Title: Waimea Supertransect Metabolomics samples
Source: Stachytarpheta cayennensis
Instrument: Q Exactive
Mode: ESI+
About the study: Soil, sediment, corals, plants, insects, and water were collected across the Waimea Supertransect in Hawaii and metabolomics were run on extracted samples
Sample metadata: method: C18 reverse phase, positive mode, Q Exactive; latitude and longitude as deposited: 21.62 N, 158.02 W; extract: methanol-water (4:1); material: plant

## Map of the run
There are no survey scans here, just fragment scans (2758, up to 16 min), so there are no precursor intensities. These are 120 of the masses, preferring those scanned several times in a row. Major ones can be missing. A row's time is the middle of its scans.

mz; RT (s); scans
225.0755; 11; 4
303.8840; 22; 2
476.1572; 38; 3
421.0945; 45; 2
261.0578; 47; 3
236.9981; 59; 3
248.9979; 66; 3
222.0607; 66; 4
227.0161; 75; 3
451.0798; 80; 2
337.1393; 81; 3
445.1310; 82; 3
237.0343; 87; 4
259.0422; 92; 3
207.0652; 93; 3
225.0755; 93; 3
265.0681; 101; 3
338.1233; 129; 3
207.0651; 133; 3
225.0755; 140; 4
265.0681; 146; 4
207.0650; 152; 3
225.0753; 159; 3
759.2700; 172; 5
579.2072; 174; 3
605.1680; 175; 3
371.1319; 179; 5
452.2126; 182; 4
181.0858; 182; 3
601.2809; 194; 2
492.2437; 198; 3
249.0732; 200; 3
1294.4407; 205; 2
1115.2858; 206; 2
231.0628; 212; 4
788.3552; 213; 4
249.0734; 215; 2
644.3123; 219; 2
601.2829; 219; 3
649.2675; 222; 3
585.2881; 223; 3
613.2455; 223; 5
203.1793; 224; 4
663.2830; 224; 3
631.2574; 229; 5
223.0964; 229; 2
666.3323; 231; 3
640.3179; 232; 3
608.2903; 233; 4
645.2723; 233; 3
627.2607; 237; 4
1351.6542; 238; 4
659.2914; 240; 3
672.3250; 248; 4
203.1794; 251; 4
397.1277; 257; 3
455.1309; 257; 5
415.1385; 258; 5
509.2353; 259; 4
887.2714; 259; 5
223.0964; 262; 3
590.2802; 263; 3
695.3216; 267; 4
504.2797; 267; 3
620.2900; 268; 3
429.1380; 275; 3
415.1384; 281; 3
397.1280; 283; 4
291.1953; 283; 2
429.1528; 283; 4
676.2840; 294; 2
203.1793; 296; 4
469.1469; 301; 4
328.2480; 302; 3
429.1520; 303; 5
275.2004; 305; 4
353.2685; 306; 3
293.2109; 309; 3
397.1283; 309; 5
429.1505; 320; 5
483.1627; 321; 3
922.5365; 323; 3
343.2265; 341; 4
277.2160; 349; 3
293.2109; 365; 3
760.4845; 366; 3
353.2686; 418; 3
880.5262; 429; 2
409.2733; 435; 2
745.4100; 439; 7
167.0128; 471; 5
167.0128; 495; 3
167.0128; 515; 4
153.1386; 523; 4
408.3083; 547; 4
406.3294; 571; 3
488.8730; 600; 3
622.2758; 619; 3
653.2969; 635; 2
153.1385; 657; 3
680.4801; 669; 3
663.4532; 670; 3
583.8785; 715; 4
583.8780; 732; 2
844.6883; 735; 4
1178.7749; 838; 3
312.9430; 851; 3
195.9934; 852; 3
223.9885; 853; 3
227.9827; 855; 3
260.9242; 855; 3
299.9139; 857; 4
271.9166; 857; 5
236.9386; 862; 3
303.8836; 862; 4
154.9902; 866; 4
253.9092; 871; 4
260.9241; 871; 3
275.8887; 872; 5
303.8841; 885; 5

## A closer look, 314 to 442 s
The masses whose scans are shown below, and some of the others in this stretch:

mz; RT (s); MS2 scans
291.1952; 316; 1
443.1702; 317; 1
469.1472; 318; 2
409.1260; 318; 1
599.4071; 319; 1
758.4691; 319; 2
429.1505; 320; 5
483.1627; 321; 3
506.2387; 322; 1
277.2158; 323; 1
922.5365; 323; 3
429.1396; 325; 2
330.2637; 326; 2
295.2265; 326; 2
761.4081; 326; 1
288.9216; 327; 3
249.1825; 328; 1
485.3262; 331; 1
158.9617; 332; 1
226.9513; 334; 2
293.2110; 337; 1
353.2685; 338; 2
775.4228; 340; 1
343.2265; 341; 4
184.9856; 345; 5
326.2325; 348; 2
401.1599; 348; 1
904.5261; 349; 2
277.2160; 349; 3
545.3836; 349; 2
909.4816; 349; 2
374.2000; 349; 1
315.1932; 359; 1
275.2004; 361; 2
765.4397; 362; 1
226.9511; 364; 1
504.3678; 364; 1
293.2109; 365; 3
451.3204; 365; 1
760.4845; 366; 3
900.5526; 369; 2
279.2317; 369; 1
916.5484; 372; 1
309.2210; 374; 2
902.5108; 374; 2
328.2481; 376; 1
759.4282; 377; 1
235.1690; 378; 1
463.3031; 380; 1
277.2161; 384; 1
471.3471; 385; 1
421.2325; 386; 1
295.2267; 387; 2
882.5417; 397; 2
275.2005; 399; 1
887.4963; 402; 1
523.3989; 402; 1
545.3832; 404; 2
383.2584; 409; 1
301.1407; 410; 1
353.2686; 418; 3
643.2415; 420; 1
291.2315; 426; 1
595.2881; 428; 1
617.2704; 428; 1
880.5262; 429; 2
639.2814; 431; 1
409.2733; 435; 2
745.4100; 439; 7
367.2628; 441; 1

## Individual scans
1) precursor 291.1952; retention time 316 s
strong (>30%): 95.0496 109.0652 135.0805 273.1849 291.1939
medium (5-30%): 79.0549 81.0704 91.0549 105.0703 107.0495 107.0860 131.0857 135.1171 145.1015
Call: Fragments: 273.1849 C18H25O2+, 135.0805 C9H11O+, 109.0652 C7H9O+, 105.0703 C8H9+, 95.0496 C6H7O+, 81.0704 C6H9+. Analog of 8-[3-oxo-2-[(E)-pent-2-enyl]cyclopenten-1-yl]octanoic acid (CCC=CCC1=C(CCCCCCCC(=O)O)CCC1=O); mass difference -2.0157, -H2. 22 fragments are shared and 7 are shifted. That gives C18H26O3 ([M+H]+). The link is tentative.

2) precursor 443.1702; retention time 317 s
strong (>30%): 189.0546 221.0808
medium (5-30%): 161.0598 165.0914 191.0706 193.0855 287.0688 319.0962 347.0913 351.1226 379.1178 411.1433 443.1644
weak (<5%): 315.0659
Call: Peaks explained: 347.0913 C21H15O5+, 221.0808 C12H13O4+, 189.0546 C11H9O3+, 161.0598 C10H9O2+. Best ion formula, uncertain: C24H27O8+. Confidence 0.66.

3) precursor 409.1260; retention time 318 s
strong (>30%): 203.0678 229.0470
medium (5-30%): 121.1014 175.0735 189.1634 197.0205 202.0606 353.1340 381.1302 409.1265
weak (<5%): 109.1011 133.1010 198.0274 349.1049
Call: Likely formula C21H22O7 ([M+Na]+, ion C21H22NaO7+). Confidence 0.85.

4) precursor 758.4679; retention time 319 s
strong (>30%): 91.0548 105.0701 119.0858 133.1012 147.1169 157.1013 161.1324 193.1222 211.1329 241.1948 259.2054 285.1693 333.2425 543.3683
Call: Candidate ion formulas, none certain: C39H68NO13+, score 0.81. Under C39H68NO13+: fragment formulas: 333.2425 C21H33O3+, 285.1693 C15H25O5+, 259.2054 C18H27O+, 193.1222 C12H17O2+, 147.1169 C11H15+, 133.1012 C10H13+.

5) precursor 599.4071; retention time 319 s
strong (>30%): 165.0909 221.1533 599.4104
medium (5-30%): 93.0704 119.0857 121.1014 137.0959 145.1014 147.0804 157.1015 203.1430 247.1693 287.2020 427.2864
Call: Best ion formula, uncertain: C40H55O4+. Confidence 0.81.

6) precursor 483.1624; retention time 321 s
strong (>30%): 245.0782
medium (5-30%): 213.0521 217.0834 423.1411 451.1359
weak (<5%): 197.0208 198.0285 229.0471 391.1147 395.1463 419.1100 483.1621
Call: Best ion formula, uncertain: C24H28NaO9+. Confidence 0.62.
Candidates for C24H28O9 [M+Na]+, with the chance of each:
- COC(=O)C=CC1=CC2C(=O)C(OC)(OC)C1C(C(=O)OC)C2c1ccc(OC)c(OC)c1: 36%
- none of these: 64%

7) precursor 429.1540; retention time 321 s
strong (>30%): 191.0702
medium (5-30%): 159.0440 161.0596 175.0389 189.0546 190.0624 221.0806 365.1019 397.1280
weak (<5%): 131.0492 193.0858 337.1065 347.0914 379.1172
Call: Assigned ions: 191.0702 C11H11O3+, 159.0440 C10H7O2+. Likely formula C23H24O8 ([M+H]+, ion C23H25O8+). Confidence 0.88.
Candidates for C23H24O8 [M+H]+, with the chance of each:
- COC(=O)C=Cc1ccc(OCOc2ccc(C=CC(=O)OC)cc2OC)c(OC)c1: 18%
- COC(=O)C=Cc1cc(OC)c2c(c1)C(C(=O)OC)C(c1ccc(OC)c(OC)c1)O2: 7%
- none of these: 75%

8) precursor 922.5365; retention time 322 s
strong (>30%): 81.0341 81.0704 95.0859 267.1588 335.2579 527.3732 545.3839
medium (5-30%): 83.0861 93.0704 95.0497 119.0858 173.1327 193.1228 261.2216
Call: Fragments with one fitting formula: 119.0858 C9H11+, 95.0859 C7H11+, 93.0704 C7H9+, 81.0704 C6H9+, 81.0341 C5H5O+.

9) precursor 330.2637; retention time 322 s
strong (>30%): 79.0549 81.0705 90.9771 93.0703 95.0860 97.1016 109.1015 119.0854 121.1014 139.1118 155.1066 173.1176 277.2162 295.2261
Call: Likely formula C18H32O4 ([M+NH4]+, ion C18H36NO4+). Confidence 0.96.

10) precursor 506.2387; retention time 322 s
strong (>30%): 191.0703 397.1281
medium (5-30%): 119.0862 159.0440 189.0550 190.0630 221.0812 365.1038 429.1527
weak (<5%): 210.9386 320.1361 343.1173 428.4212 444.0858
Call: Likely formula C26H32O9 ([M+NH4]+, ion C26H36NO9+). Confidence 0.72.

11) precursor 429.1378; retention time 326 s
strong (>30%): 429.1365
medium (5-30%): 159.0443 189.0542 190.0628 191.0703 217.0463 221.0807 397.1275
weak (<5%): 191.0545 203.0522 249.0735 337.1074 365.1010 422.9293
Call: Peaks explained: 249.0735 C11H14NaO5+, 221.0807 C12H13O4+, 191.0703 C11H11O3+, 191.0545 C7H11O6+, 189.0542 C11H9O3+, 159.0443 C10H7O2+. Best ion formula, uncertain: C17H26NaO11+. Confidence 0.66.
Candidates for C17H26O11 [M+Na]+, with the chance of each:
- Ipolamiide, COC(=O)C1=COC(OC2OC(CO)C(O)C(O)C2O)C2C(C)(O)CCC12O: 38%
- Shanzhiside methyl ester, COC(=O)C1=COC(OC2OC(CO)C(O)C(O)C2O)C2C1C(O)CC2(C)O: 3%
- none of these: 59%

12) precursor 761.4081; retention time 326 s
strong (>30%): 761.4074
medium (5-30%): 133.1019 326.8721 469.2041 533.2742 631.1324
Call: Best ion formula, uncertain: C39H62NaO13+. Confidence 0.50.

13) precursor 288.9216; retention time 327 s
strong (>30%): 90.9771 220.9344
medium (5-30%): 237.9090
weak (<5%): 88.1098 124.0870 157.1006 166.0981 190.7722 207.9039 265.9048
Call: Likely inorganic or metal-containing ion. Confidence 0.80.

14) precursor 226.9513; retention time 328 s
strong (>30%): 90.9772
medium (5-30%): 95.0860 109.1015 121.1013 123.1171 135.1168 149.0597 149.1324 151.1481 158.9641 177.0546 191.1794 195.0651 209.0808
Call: Likely salt cluster ion. Confidence 0.94.

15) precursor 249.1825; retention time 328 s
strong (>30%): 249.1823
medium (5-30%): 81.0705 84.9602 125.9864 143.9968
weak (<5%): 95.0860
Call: Composition C14H26NaO2+; not identified further. This ion alone may not settle the call.

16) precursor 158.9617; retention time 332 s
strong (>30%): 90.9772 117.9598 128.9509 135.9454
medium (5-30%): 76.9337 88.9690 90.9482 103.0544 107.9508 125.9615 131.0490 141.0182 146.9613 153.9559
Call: Likely salt cluster ion. Confidence 0.80.

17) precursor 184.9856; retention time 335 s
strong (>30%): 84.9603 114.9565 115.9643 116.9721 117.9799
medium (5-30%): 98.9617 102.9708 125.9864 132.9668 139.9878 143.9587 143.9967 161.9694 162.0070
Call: Likely inorganic or metal-containing ion. Confidence 0.80.

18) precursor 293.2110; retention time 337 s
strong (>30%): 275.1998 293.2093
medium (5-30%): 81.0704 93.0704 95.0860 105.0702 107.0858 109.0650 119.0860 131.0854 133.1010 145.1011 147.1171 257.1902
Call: Mass differences fit 2 H2O to 257.1902. Fragments with one fitting formula: 133.1010 C10H13+, 119.0860 C9H11+, 105.0702 C8H9+, 95.0860 C7H11+, 81.0704 C6H9+.

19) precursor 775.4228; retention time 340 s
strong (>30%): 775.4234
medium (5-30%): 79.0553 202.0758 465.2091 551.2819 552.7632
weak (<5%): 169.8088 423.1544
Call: Best ion formula, uncertain: C40H64NaO13+. A better scan would help confirm this. Confidence 0.77.

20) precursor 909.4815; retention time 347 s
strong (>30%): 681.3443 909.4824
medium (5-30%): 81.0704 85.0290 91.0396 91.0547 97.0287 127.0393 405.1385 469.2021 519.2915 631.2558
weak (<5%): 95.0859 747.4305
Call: Assigned ions: 469.2021 C30H29O5+, 127.0393 C6H7O3+, 97.0287 C5H5O2+, 91.0396 C3H7O3+, 85.0290 C4H5O2+, 81.0704 C6H9+. Best ion formula, uncertain: C45H74NaO17+. Confidence 0.56.

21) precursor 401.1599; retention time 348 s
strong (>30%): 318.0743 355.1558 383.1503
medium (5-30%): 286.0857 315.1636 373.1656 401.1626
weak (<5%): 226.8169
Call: Candidate ion formulas, none certain: C23H21N4O3+, score 0.42. Mass differences fit H2O to 383.1503, CO to 373.1656, CH2O2 to 355.1558.

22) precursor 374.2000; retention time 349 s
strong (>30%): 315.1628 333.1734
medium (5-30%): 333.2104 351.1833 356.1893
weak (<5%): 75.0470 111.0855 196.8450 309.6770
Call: Candidate ion formulas, none certain: C18H32NO5S+, score 0.25.

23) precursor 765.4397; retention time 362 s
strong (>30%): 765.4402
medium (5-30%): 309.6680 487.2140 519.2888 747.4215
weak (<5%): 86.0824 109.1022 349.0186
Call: Best ion formula, uncertain: C39H66NaO13+. A better scan would help confirm this.

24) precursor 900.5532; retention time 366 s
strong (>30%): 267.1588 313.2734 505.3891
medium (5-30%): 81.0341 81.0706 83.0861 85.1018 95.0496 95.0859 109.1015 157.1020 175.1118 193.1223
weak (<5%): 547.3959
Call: Fragments with one fitting formula: 95.0859 C7H11+, 95.0496 C6H7O+, 83.0861 C6H11+, 81.0706 C6H9+, 81.0341 C5H5O+.

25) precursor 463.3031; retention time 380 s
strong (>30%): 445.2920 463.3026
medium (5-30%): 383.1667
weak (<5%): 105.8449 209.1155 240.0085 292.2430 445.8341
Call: Candidate ion formulas, none certain: C25H44NaO6+, score 0.19.

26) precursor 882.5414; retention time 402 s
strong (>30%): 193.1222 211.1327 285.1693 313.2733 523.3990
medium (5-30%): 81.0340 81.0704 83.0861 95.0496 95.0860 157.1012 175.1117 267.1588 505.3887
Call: Likely formula C43H76O17 ([M+NH4]+, ion C43H80NO17+). Confidence 0.81.

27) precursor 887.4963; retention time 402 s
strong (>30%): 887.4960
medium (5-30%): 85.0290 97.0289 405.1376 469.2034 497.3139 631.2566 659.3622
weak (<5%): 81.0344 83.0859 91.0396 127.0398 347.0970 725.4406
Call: Comes out with scan 26, and the two masses fit one molecule, C43H76O17, as [M+NH4]+ there and [M+Na]+ here. So this ion is probably C43H76NaO17+.

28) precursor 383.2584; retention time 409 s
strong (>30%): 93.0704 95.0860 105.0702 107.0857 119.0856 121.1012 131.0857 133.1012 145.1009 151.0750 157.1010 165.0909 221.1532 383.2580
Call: Likely formula C25H34O3 ([M+H]+, ion C25H35O3+). Confidence 0.73.
Candidates for C25H34O3 [M+H]+, with the chance of each:
- 5,6-epoxy-3-hydroxy-5,6-dihydro-12'-apo-beta-caroten-12'-al, CC(C=O)=CC=CC=C(C)C=CC=C(C)C=CC12OC1(C)CC(O)CC2(C)C: 25%
- CC(C=O)=CC=CC=C(C)C=CC=C(C)C=C=C1C(C)(C)CC(O)CC1(C)O: 4%
- CC(C=CC=C(C)C=CC1=C(C)C(=O)C(O)CC1(C)C)=CC=CC=C(C)CO (in silico): 3%
- none of these: 68%

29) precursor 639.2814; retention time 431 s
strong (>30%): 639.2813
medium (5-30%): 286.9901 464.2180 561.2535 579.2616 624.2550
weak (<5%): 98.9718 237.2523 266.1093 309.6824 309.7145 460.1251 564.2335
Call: Composition C36H39N4O7+; not identified further. A better scan would help confirm this.

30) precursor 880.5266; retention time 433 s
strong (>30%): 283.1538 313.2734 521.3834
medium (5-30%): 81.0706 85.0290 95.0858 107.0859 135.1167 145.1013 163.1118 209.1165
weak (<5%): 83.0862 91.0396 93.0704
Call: Likely formula C43H74O17 ([M+NH4]+, ion C43H78NO17+). Confidence 0.78.

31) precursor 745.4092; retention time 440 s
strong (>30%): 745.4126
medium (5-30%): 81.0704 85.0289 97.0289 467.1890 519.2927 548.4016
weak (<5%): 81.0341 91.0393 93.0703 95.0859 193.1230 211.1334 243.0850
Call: Fragments with one fitting formula: 97.0289 C5H5O2+, 95.0859 C7H11+, 93.0703 C7H9+, 85.0289 C4H5O2+, 81.0704 C6H9+.

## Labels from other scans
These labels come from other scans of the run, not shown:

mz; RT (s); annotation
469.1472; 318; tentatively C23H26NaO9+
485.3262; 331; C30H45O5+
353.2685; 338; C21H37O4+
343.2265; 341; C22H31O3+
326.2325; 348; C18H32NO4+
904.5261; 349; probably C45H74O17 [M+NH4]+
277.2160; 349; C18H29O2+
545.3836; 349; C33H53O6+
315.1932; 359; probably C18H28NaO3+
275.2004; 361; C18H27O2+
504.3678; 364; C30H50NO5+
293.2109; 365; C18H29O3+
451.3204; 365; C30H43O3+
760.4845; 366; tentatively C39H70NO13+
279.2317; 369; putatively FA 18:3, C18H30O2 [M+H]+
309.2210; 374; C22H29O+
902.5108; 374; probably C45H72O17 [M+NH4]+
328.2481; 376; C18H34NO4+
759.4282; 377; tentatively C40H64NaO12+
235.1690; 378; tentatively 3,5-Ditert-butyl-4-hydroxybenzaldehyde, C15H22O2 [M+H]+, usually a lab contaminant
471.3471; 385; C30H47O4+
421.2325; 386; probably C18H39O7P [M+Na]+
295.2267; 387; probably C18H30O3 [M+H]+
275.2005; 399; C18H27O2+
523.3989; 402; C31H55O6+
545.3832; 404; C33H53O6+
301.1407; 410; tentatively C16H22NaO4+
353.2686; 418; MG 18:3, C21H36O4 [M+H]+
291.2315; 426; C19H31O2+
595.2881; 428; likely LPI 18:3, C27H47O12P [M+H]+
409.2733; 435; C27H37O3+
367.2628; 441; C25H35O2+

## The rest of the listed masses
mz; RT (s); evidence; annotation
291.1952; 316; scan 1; probably C18H26O3 [M+H]+
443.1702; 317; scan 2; tentatively C24H27O8+
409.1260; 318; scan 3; probably C21H22O7 [M+Na]+
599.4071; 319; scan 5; tentatively C40H55O4+
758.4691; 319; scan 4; unknown
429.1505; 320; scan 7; probably C23H24O8 [M+H]+
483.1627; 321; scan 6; tentatively C24H28NaO9+
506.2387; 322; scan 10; probably C26H32O9 [M+NH4]+
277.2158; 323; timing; probably [M+H-2H2O]+ of the molecule that gives 330.2637 (C18H32O4)
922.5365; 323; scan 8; unknown
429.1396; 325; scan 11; tentatively C17H26NaO11+
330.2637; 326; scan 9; probably C18H32O4 [M+NH4]+
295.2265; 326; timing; probably [M+H-H2O]+ of the molecule that gives 330.2637 (C18H32O4)
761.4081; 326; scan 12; tentatively C39H62NaO13+
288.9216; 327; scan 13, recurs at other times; probably an inorganic or metal-containing ion (perhaps background, or a peak's tail)
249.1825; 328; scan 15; probably C14H26NaO2+
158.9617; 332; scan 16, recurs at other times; probably a salt cluster ion (perhaps background, or a peak's tail)
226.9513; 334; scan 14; probably a salt cluster ion
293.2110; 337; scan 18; unknown
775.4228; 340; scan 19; tentatively C40H64NaO13+
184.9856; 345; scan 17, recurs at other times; probably an inorganic or metal-containing ion (perhaps background, or a peak's tail)
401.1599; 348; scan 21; unknown
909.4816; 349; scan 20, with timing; probably [M+Na]+ of the molecule that gives 904.5261 (C45H74O17)
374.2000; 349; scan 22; unknown
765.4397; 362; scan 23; tentatively C39H66NaO13+
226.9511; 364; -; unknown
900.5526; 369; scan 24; unknown
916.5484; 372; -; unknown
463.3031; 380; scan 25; unknown
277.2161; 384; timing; probably [M+H-H2O]+ of the molecule that gives 295.2267 (C18H30O3)
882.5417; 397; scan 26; probably C43H76O17 [M+NH4]+
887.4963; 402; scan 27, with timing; probably [M+Na]+ of the molecule that gives 882.5417 (C43H76O17)
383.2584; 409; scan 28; probably C25H34O3 [M+H]+
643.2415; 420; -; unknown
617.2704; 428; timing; probably [M+Na]+ of the molecule that gives 595.2881 (likely LPI 18:3)
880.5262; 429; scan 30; probably C43H74O17 [M+NH4]+
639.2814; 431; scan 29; probably C36H39N4O7+
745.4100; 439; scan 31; unknown

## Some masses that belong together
- At 326 s, 3 masses probably come from one molecule, C18H32O4: 330.2637 [M+NH4]+, 295.2265 [M+H-H2O]+ and 277.2158 [M+H-2H2O]+.
- At 349 s, 2 masses probably come from one molecule, C45H74O17: 904.5261 [M+NH4]+ and 909.4816 [M+Na]+.
- At 387 s, 2 masses probably come from one molecule, C18H30O3: 295.2267 [M+H]+ and 277.2161 [M+H-H2O]+.
- At 397 s, 2 masses probably come from one molecule, C43H76O17: 882.5417 [M+NH4]+ and 887.4963 [M+Na]+.
- At 428 s, 2 masses probably come from one molecule, likely LPI 18:3 (C27H47O12P): 595.2881 [M+H]+ and 617.2704 [M+Na]+.